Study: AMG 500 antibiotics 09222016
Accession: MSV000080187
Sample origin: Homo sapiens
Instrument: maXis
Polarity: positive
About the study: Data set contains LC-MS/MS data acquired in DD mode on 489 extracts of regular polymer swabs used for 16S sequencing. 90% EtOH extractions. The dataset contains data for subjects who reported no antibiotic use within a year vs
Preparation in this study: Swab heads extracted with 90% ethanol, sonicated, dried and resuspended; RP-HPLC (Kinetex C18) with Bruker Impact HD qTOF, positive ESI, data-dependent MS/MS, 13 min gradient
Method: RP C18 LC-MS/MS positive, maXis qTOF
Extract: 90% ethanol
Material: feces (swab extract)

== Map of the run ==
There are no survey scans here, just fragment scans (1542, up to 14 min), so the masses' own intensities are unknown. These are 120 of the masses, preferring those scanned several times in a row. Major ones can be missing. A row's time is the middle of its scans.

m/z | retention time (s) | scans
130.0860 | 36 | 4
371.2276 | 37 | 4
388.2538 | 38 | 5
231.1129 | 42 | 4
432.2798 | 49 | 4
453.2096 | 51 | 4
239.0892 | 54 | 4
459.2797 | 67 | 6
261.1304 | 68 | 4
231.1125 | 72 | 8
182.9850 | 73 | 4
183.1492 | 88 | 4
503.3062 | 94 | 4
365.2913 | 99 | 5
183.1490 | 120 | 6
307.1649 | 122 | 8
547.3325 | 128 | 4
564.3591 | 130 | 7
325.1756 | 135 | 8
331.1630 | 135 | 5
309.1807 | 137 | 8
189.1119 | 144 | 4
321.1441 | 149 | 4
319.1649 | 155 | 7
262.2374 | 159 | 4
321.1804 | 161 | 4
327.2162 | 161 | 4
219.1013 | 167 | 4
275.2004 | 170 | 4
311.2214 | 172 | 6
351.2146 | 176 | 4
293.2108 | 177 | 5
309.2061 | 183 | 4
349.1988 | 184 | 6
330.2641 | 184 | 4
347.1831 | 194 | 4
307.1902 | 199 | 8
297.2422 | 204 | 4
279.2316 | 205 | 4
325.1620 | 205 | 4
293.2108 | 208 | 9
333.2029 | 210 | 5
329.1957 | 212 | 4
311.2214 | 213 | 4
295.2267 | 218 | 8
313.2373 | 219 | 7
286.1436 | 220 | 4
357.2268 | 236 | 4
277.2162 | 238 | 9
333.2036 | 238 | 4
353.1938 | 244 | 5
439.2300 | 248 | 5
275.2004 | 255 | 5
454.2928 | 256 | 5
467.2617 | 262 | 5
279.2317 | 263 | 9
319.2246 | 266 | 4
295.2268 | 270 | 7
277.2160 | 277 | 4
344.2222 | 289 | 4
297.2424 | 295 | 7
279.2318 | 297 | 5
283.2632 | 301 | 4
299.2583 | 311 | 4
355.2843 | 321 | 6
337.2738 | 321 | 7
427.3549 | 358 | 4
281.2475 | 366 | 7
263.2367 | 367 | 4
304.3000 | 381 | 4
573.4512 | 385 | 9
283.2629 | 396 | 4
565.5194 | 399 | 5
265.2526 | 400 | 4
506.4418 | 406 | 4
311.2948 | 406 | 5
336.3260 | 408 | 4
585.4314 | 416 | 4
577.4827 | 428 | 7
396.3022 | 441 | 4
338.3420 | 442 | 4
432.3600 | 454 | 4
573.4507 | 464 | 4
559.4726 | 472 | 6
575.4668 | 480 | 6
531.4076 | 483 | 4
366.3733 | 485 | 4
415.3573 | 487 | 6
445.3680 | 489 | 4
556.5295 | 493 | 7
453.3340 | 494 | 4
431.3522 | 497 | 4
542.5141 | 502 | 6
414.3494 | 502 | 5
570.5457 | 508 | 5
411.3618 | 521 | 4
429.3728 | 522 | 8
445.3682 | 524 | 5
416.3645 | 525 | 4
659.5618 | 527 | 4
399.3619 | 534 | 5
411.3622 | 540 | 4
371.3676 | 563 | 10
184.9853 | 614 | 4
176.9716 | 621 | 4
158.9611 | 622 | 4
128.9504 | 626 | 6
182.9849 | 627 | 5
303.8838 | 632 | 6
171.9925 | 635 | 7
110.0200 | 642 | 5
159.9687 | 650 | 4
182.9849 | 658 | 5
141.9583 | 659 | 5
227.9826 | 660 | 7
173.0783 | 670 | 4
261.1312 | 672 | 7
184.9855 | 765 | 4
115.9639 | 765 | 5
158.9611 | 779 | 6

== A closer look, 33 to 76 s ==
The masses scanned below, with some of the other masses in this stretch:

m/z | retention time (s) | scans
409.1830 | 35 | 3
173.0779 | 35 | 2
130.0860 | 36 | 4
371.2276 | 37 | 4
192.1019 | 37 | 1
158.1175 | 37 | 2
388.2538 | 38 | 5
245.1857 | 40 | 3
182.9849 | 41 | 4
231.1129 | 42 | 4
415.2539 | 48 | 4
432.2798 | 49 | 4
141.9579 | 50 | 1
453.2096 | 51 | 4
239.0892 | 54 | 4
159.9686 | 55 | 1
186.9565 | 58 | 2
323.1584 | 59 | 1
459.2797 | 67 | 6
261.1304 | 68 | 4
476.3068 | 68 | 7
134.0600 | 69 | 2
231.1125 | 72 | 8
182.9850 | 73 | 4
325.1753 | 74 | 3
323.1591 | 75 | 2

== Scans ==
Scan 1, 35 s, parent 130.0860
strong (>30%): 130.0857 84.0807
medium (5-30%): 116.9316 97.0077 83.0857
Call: Likely formula C6H11NO2 ([M+H]+, ion C6H12NO2+). Confidence 0.97. Likely class: Carboxylic acids and derivatives.
Peaks:
84.0807: C5H10N+ loss of CH2O2
130.0857: C6H12NO2+ precursor
Chance of each structure for C6H11NO2 [M+H]+:
36% cycloleucine, NC1(C(=O)O)CCCC1
64% not listed

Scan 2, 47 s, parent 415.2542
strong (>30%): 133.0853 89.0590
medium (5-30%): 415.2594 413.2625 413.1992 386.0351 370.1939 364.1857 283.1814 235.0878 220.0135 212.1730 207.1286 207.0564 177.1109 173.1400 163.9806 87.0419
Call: [M+H]+ of C18H38O10, probably Nonaethylene glycol, OCCOCCOCCOCCOCCOCCOCCOCCOCCO. Confidence 0.82.
Peaks:
89.0590: C4H9O2+ (*CCOCCO)
133.0853: C6H13O3+ (*CCOCCOCCO)
177.1109: C8H17O4+ (*CCOCCOCCOCCO)
Chance of each structure for C18H38O10 [M+H]+:
82% Nonaethylene glycol, OCCOCCOCCOCCOCCOCCOCCOCCOCCO
18% not listed

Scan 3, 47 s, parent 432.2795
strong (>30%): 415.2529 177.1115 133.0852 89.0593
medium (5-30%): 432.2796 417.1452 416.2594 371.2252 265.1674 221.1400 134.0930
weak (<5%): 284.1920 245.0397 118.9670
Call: Comes out with scan 2, and the two masses fit one molecule, C18H38O10, as [M+H]+ there and [M+NH4]+ here. [M+NH4]+ of C18H38O10, probably Nonaethylene glycol, OCCOCCOCCOCCOCCOCCOCCOCCOCCO. Confidence 0.83. Likely class: Organooxygen compounds.
Peaks:
89.0593: C4H9O2+ (*CCOCCO)
133.0852: C6H13O3+ (*CCOCCOCCO)
177.1115: C8H17O4+ (*CCOCCOCCOCCO)
221.1400: C13H19NO2+•
371.2252: C16H35O9+ (*OCCOCCOCCOCCOCCOCCOCCOCCO)
415.2529: C18H39O10+ loss of NH3
432.2796: C18H42NO10+ precursor
Chance of each structure for C18H38O10 [M+NH4]+:
83% Nonaethylene glycol, OCCOCCOCCOCCOCCOCCOCCOCCOCCO
17% not listed

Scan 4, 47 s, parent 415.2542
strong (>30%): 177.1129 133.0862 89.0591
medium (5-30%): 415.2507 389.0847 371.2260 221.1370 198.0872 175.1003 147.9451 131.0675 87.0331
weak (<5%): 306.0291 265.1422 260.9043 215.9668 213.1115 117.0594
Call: [M+H]+ of C18H38O10, probably Nonaethylene glycol, OCCOCCOCCOCCOCCOCCOCCOCCOCCO. This scan alone may not settle the call. Confidence 0.87.
Peaks:
89.0591: C4H9O2+ (*CCOCCO)
133.0862: C6H13O3+ (*CCOCCOCCO)
213.1115: C11H17O4+
221.1370: C10H21O5+ (*CCOCCOCCOCCOCCO)
371.2260: C16H35O9+ loss of C2H4O
415.2507: C18H39O10+ precursor
Chance of each structure for C18H38O10 [M+H]+:
87% Nonaethylene glycol, OCCOCCOCCOCCOCCOCCOCCOCCOCCO
13% not listed

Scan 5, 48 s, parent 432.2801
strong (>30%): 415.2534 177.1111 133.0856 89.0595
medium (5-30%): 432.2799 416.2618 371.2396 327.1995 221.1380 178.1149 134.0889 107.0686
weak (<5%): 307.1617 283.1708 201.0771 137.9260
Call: Comes out with scan 2, and the two masses fit one molecule, C18H38O10, as [M+H]+ there and [M+NH4]+ here. [M+NH4]+ of C18H38O10, probably Nonaethylene glycol, OCCOCCOCCOCCOCCOCCOCCOCCOCCO. Confidence 0.83. Likely class: Organooxygen compounds.
Peaks:
89.0595: C4H9O2+ (*CCOCCO)
133.0856: C6H13O3+ (*CCOCCOCCO)
177.1111: C8H17O4+ (*CCOCCOCCOCCO)
221.1380: C10H21O5+ (*CCOCCOCCOCCOCCO)
327.1995: C14H31O8+ (*OCCOCCOCCOCCOCCOCCOCCO)
415.2534: C18H39O10+ loss of NH3
432.2799: C18H42NO10+ precursor
Chance of each structure for C18H38O10 [M+NH4]+:
83% Nonaethylene glycol, OCCOCCOCCOCCOCCOCCOCCOCCOCCO
17% not listed

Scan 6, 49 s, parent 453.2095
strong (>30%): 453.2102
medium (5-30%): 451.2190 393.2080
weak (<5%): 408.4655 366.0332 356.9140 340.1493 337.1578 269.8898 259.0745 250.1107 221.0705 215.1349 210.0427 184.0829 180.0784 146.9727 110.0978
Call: Comes out with scan 2, and the two masses fit one molecule, C18H38O10, as [M+H]+ there and [M+K]+ here. That would make the ion C18H38KO10+.

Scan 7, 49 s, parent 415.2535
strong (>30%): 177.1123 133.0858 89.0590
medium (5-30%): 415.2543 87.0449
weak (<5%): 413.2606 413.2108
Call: [M+H]+ of C18H38O10, probably Nonaethylene glycol, OCCOCCOCCOCCOCCOCCOCCOCCOCCO. Confidence 0.81. Likely class: Organooxygen compounds.
Peaks:
89.0590: C4H9O2+ (*CCOCCO)
133.0858: C6H13O3+ (*CCOCCOCCO)
177.1123: C8H17O4+ (*CCOCCOCCOCCO)
415.2543: C18H39O10+ precursor
Chance of each structure for C18H38O10 [M+H]+:
81% Nonaethylene glycol, OCCOCCOCCOCCOCCOCCOCCOCCOCCO
19% not listed

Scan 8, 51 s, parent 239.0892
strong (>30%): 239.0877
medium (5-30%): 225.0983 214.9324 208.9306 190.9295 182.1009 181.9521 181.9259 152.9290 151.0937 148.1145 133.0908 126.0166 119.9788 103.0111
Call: Tentative composition C10H16NaO5+. This ion alone may not settle the call.

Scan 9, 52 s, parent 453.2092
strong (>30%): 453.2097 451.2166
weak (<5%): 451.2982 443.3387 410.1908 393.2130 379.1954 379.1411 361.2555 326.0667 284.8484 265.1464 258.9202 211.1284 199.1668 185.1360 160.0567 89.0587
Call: Appears at about the same time as scan 2, and the two masses fit one molecule, C18H38O10, as [M+H]+ there and [M+K]+ here. So this ion is probably C18H38KO10+.

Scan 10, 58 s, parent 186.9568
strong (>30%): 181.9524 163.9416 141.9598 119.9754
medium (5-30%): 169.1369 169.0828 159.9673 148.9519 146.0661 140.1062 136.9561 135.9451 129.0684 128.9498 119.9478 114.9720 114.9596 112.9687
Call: Reads as inorganic or metal-containing ion. Confidence 0.65.

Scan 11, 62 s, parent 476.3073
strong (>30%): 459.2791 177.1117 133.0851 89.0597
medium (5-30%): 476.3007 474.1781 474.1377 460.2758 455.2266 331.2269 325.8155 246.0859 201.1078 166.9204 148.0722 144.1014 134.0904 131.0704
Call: Tentative composition C20H46NO11+.

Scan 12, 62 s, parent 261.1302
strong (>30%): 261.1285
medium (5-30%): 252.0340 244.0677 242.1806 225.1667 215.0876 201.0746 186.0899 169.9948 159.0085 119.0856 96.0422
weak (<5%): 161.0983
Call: Mass differences fit C2H6O to 215.0876. By mass alone: 119.0856 C9H11+. No formula scored well. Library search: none.

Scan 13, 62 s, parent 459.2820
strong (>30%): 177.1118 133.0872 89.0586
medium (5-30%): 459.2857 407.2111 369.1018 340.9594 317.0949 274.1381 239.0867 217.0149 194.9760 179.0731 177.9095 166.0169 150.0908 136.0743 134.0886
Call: Composition C20H43O11+; not identified further. This scan alone may not settle the call.

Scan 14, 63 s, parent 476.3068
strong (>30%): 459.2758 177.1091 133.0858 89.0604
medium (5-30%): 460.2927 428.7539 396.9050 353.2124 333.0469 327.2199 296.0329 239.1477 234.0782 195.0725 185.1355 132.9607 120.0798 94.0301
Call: [M+NH4]+ of C20H42O11, probably decaethylene glycol, OCCOCCOCCOCCOCCOCCOCCOCCOCCOCCO.

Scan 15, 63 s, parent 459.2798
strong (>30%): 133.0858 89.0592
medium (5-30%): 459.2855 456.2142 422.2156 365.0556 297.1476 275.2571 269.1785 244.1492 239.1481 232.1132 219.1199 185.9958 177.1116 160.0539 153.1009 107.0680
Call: Appears at about the same time as scan 14, and the two masses fit one molecule, C20H42O11, as [M+NH4]+ there and [M+H]+ here. [M+H]+ of C20H42O11, probably decaethylene glycol, OCCOCCOCCOCCOCCOCCOCCOCCOCCOCCO. Confidence 0.82. Likely class: Organooxygen compounds.
Peaks:
89.0592: C4H9O2+ (*CCOCCO)
133.0858: C6H13O3+ (*CCOCCOCCO)
177.1116: C8H17O4+ (*CCOCCOCCOCCO)
239.1481: C10H23O6+ (*OCCOCCOCCOCCOCCO)
275.2571: C16H35O3+
Chance of each structure for C20H42O11 [M+H]+:
82% decaethylene glycol, OCCOCCOCCOCCOCCOCCOCCOCCOCCOCCO
18% not listed

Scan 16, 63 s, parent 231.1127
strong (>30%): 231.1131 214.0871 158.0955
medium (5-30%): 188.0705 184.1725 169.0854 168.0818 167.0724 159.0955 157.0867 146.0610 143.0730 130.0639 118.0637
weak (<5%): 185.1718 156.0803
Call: [M+H]+ of C13H14N2O2; best candidate, uncertain: Tetrahydroharman-3-carboxylic acid, CC1NC(C(=O)O)Cc2c1[nH]c1ccccc21. Confidence 0.70. Likely class: Harmala alkaloids. This scan alone may not settle the call.
Peaks:
130.0639: C9H8N+
143.0730: C10H9N+•
156.0803: C11H10N+ loss of C2H5NO2
158.0955: C11H12N+ loss of C2H3NO2
188.0705: C11H10NO2+ loss of C2H5N
231.1131: C13H15N2O2+ precursor
Chance of each structure for C13H14N2O2 [M+H]+:
70% Tetrahydroharman-3-carboxylic acid, CC1NC(C(=O)O)Cc2c1[nH]c1ccccc21
30% not listed

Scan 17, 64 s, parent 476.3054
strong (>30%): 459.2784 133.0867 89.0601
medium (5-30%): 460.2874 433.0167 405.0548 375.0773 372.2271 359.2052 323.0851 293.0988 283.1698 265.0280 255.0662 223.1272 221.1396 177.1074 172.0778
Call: [M+NH4]+ of C20H42O11, probably decaethylene glycol, OCCOCCOCCOCCOCCOCCOCCOCCOCCOCCO. Confidence 0.83.
Peaks:
89.0601: C4H9O2+ (*CCOCCO)
359.2052: C18H31O7+
459.2784: C20H43O11+ loss of NH3
Chance of each structure for C20H42O11 [M+NH4]+:
83% decaethylene glycol, OCCOCCOCCOCCOCCOCCOCCOCCOCCOCCO
17% not listed

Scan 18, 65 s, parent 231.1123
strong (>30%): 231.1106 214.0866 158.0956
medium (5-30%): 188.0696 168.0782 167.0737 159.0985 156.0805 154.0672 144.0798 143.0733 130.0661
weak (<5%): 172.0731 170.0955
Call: C13H14N2O2, seen as [M+H]+. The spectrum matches Tetrahydroharman-3-carboxylic acid, CC1NC(C(=O)O)Cc2c1[nH]c1ccccc21 (MSI level 2). Class: Harmala alkaloids.
Peaks:
143.0733: C10H9N+•
144.0798: C10H10N+ loss of C3H5NO2
156.0805: C11H10N+ loss of C2H5NO2
158.0956: C11H12N+ loss of C2H3NO2
170.0955: C12H12N+ loss of CH3NO2
188.0696: C11H10NO2+ loss of C2H5N
214.0866: C13H12NO2+ loss of NH3
231.1106: C13H15N2O2+ precursor

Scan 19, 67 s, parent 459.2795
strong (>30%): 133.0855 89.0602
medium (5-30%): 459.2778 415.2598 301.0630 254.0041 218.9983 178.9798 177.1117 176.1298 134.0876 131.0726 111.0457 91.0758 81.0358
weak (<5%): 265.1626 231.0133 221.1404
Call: Appears at about the same time as scan 14, and together they fit one molecule, C20H42O11, as [M+NH4]+ there and [M+H]+ here. [M+H]+ of C20H42O11, probably decaethylene glycol, OCCOCCOCCOCCOCCOCCOCCOCCOCCOCCO. Confidence 0.82. Likely class: Organooxygen compounds.
Peaks:
89.0602: C4H9O2+ (*CCOCCO)
91.0758: C4H11O2+ (*CCOCCO)
133.0855: C6H13O3+ (*CCOCCOCCO)
177.1117: C8H17O4+ (*CCOCCOCCOCCO)
459.2778: C20H43O11+ precursor
Chance of each structure for C20H42O11 [M+H]+:
82% decaethylene glycol, OCCOCCOCCOCCOCCOCCOCCOCCOCCOCCO
18% not listed

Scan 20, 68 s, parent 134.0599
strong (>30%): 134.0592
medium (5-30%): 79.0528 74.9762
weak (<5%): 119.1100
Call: Composition C8H8NO+; not identified further.

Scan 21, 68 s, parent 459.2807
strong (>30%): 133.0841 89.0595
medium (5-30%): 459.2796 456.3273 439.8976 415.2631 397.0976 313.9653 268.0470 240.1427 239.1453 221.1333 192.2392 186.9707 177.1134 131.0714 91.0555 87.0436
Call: Elutes with scan 14, and together they fit one molecule, C20H42O11, as [M+NH4]+ there and [M+H]+ here. [M+H]+ of C20H42O11, probably decaethylene glycol, OCCOCCOCCOCCOCCOCCOCCOCCOCCOCCO.

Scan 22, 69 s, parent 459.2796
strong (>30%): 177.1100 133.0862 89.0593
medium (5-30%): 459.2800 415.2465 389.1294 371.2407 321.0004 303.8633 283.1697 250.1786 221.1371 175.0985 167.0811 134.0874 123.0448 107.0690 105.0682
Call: Comes out with scan 14, and together they fit one molecule, C20H42O11, as [M+NH4]+ there and [M+H]+ here. [M+H]+ of C20H42O11, probably decaethylene glycol, OCCOCCOCCOCCOCCOCCOCCOCCOCCOCCO. Confidence 0.82. Likely class: Organooxygen compounds.
Peaks:
89.0593: C4H9O2+ (*CCOCCO)
107.0690: C4H11O3+ (*OCCOCCO)
133.0862: C6H13O3+ (*CCOCCOCCO)
221.1371: C10H21O5+ (*CCOCCOCCOCCOCCO)
459.2800: C20H43O11+ precursor
Chance of each structure for C20H42O11 [M+H]+:
82% decaethylene glycol, OCCOCCOCCOCCOCCOCCOCCOCCOCCOCCO
18% not listed

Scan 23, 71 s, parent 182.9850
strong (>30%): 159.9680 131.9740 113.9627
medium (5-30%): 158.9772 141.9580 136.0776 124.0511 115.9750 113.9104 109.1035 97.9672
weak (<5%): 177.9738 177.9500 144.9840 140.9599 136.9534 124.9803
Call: Reads as inorganic or metal-containing ion. Confidence 0.80.

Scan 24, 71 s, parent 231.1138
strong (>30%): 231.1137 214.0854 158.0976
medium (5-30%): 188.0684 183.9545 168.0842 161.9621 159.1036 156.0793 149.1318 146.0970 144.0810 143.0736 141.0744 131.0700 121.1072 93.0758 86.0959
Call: Composition C13H15N2O2+; not identified further. This scan alone may not settle the call.

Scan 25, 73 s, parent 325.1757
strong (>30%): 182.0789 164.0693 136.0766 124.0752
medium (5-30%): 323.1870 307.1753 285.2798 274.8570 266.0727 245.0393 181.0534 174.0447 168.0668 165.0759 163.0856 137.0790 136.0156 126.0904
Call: Tentative composition C16H25N2O5+.

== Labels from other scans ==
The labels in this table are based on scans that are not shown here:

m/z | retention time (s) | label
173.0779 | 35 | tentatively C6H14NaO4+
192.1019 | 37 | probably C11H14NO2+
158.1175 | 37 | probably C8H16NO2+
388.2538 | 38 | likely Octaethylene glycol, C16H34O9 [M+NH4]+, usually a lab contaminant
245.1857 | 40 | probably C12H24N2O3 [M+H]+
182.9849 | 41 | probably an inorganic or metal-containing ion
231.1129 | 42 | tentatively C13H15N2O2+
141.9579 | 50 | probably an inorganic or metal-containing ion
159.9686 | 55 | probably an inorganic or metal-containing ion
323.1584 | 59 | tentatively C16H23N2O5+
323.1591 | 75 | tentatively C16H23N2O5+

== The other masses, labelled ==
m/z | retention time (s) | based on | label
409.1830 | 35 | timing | probably [M+K]+ of the molecule that gives 388.2538 (likely Octaethylene glycol), usually a lab contaminant
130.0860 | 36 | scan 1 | probably C6H11NO2 [M+H]+
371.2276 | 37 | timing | probably [M+H]+ of the molecule that gives 388.2538 (likely Octaethylene glycol), usually a lab contaminant
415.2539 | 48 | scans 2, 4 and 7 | likely Nonaethylene glycol, C18H38O10 [M+H]+, usually a lab contaminant
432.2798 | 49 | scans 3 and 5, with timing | probably [M+NH4]+ of the molecule that gives 415.2539 (likely Nonaethylene glycol), usually a lab contaminant
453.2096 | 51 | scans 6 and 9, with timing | probably [M+K]+ of the molecule that gives 415.2539 (likely Nonaethylene glycol), usually a lab contaminant
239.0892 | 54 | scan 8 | tentatively C10H16NaO5+
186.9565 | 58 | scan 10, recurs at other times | probably an inorganic or metal-containing ion (perhaps background, or a peak's tail)
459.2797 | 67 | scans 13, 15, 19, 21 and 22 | likely decaethylene glycol, C20H42O11 [M+H]+, usually a lab contaminant
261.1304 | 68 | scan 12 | unknown
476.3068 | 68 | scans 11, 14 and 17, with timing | probably [M+NH4]+ of the molecule that gives 459.2797 (likely decaethylene glycol), usually a lab contaminant
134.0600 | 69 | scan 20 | probably C8H8NO+
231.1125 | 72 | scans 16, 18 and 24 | putatively Tetrahydroharman-3-carboxylic acid, C13H14N2O2 [M+H]+
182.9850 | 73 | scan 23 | probably an inorganic or metal-containing ion
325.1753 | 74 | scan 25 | tentatively C16H25N2O5+

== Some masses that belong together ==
- At 38 s, 3 masses probably come from one molecule, likely Octaethylene glycol (C16H34O9), usually a lab contaminant: 388.2538 [M+NH4]+, 371.2276 [M+H]+ and 409.1830 [M+K]+.
- At 48 s, 3 masses probably come from one molecule, likely Nonaethylene glycol (C18H38O10), usually a lab contaminant: 415.2539 [M+H]+, 432.2798 [M+NH4]+ and 453.2096 [M+K]+.
- At 67 s, 2 masses probably come from one molecule, likely decaethylene glycol (C20H42O11), usually a lab contaminant: 459.2797 [M+H]+ and 476.3068 [M+NH4]+.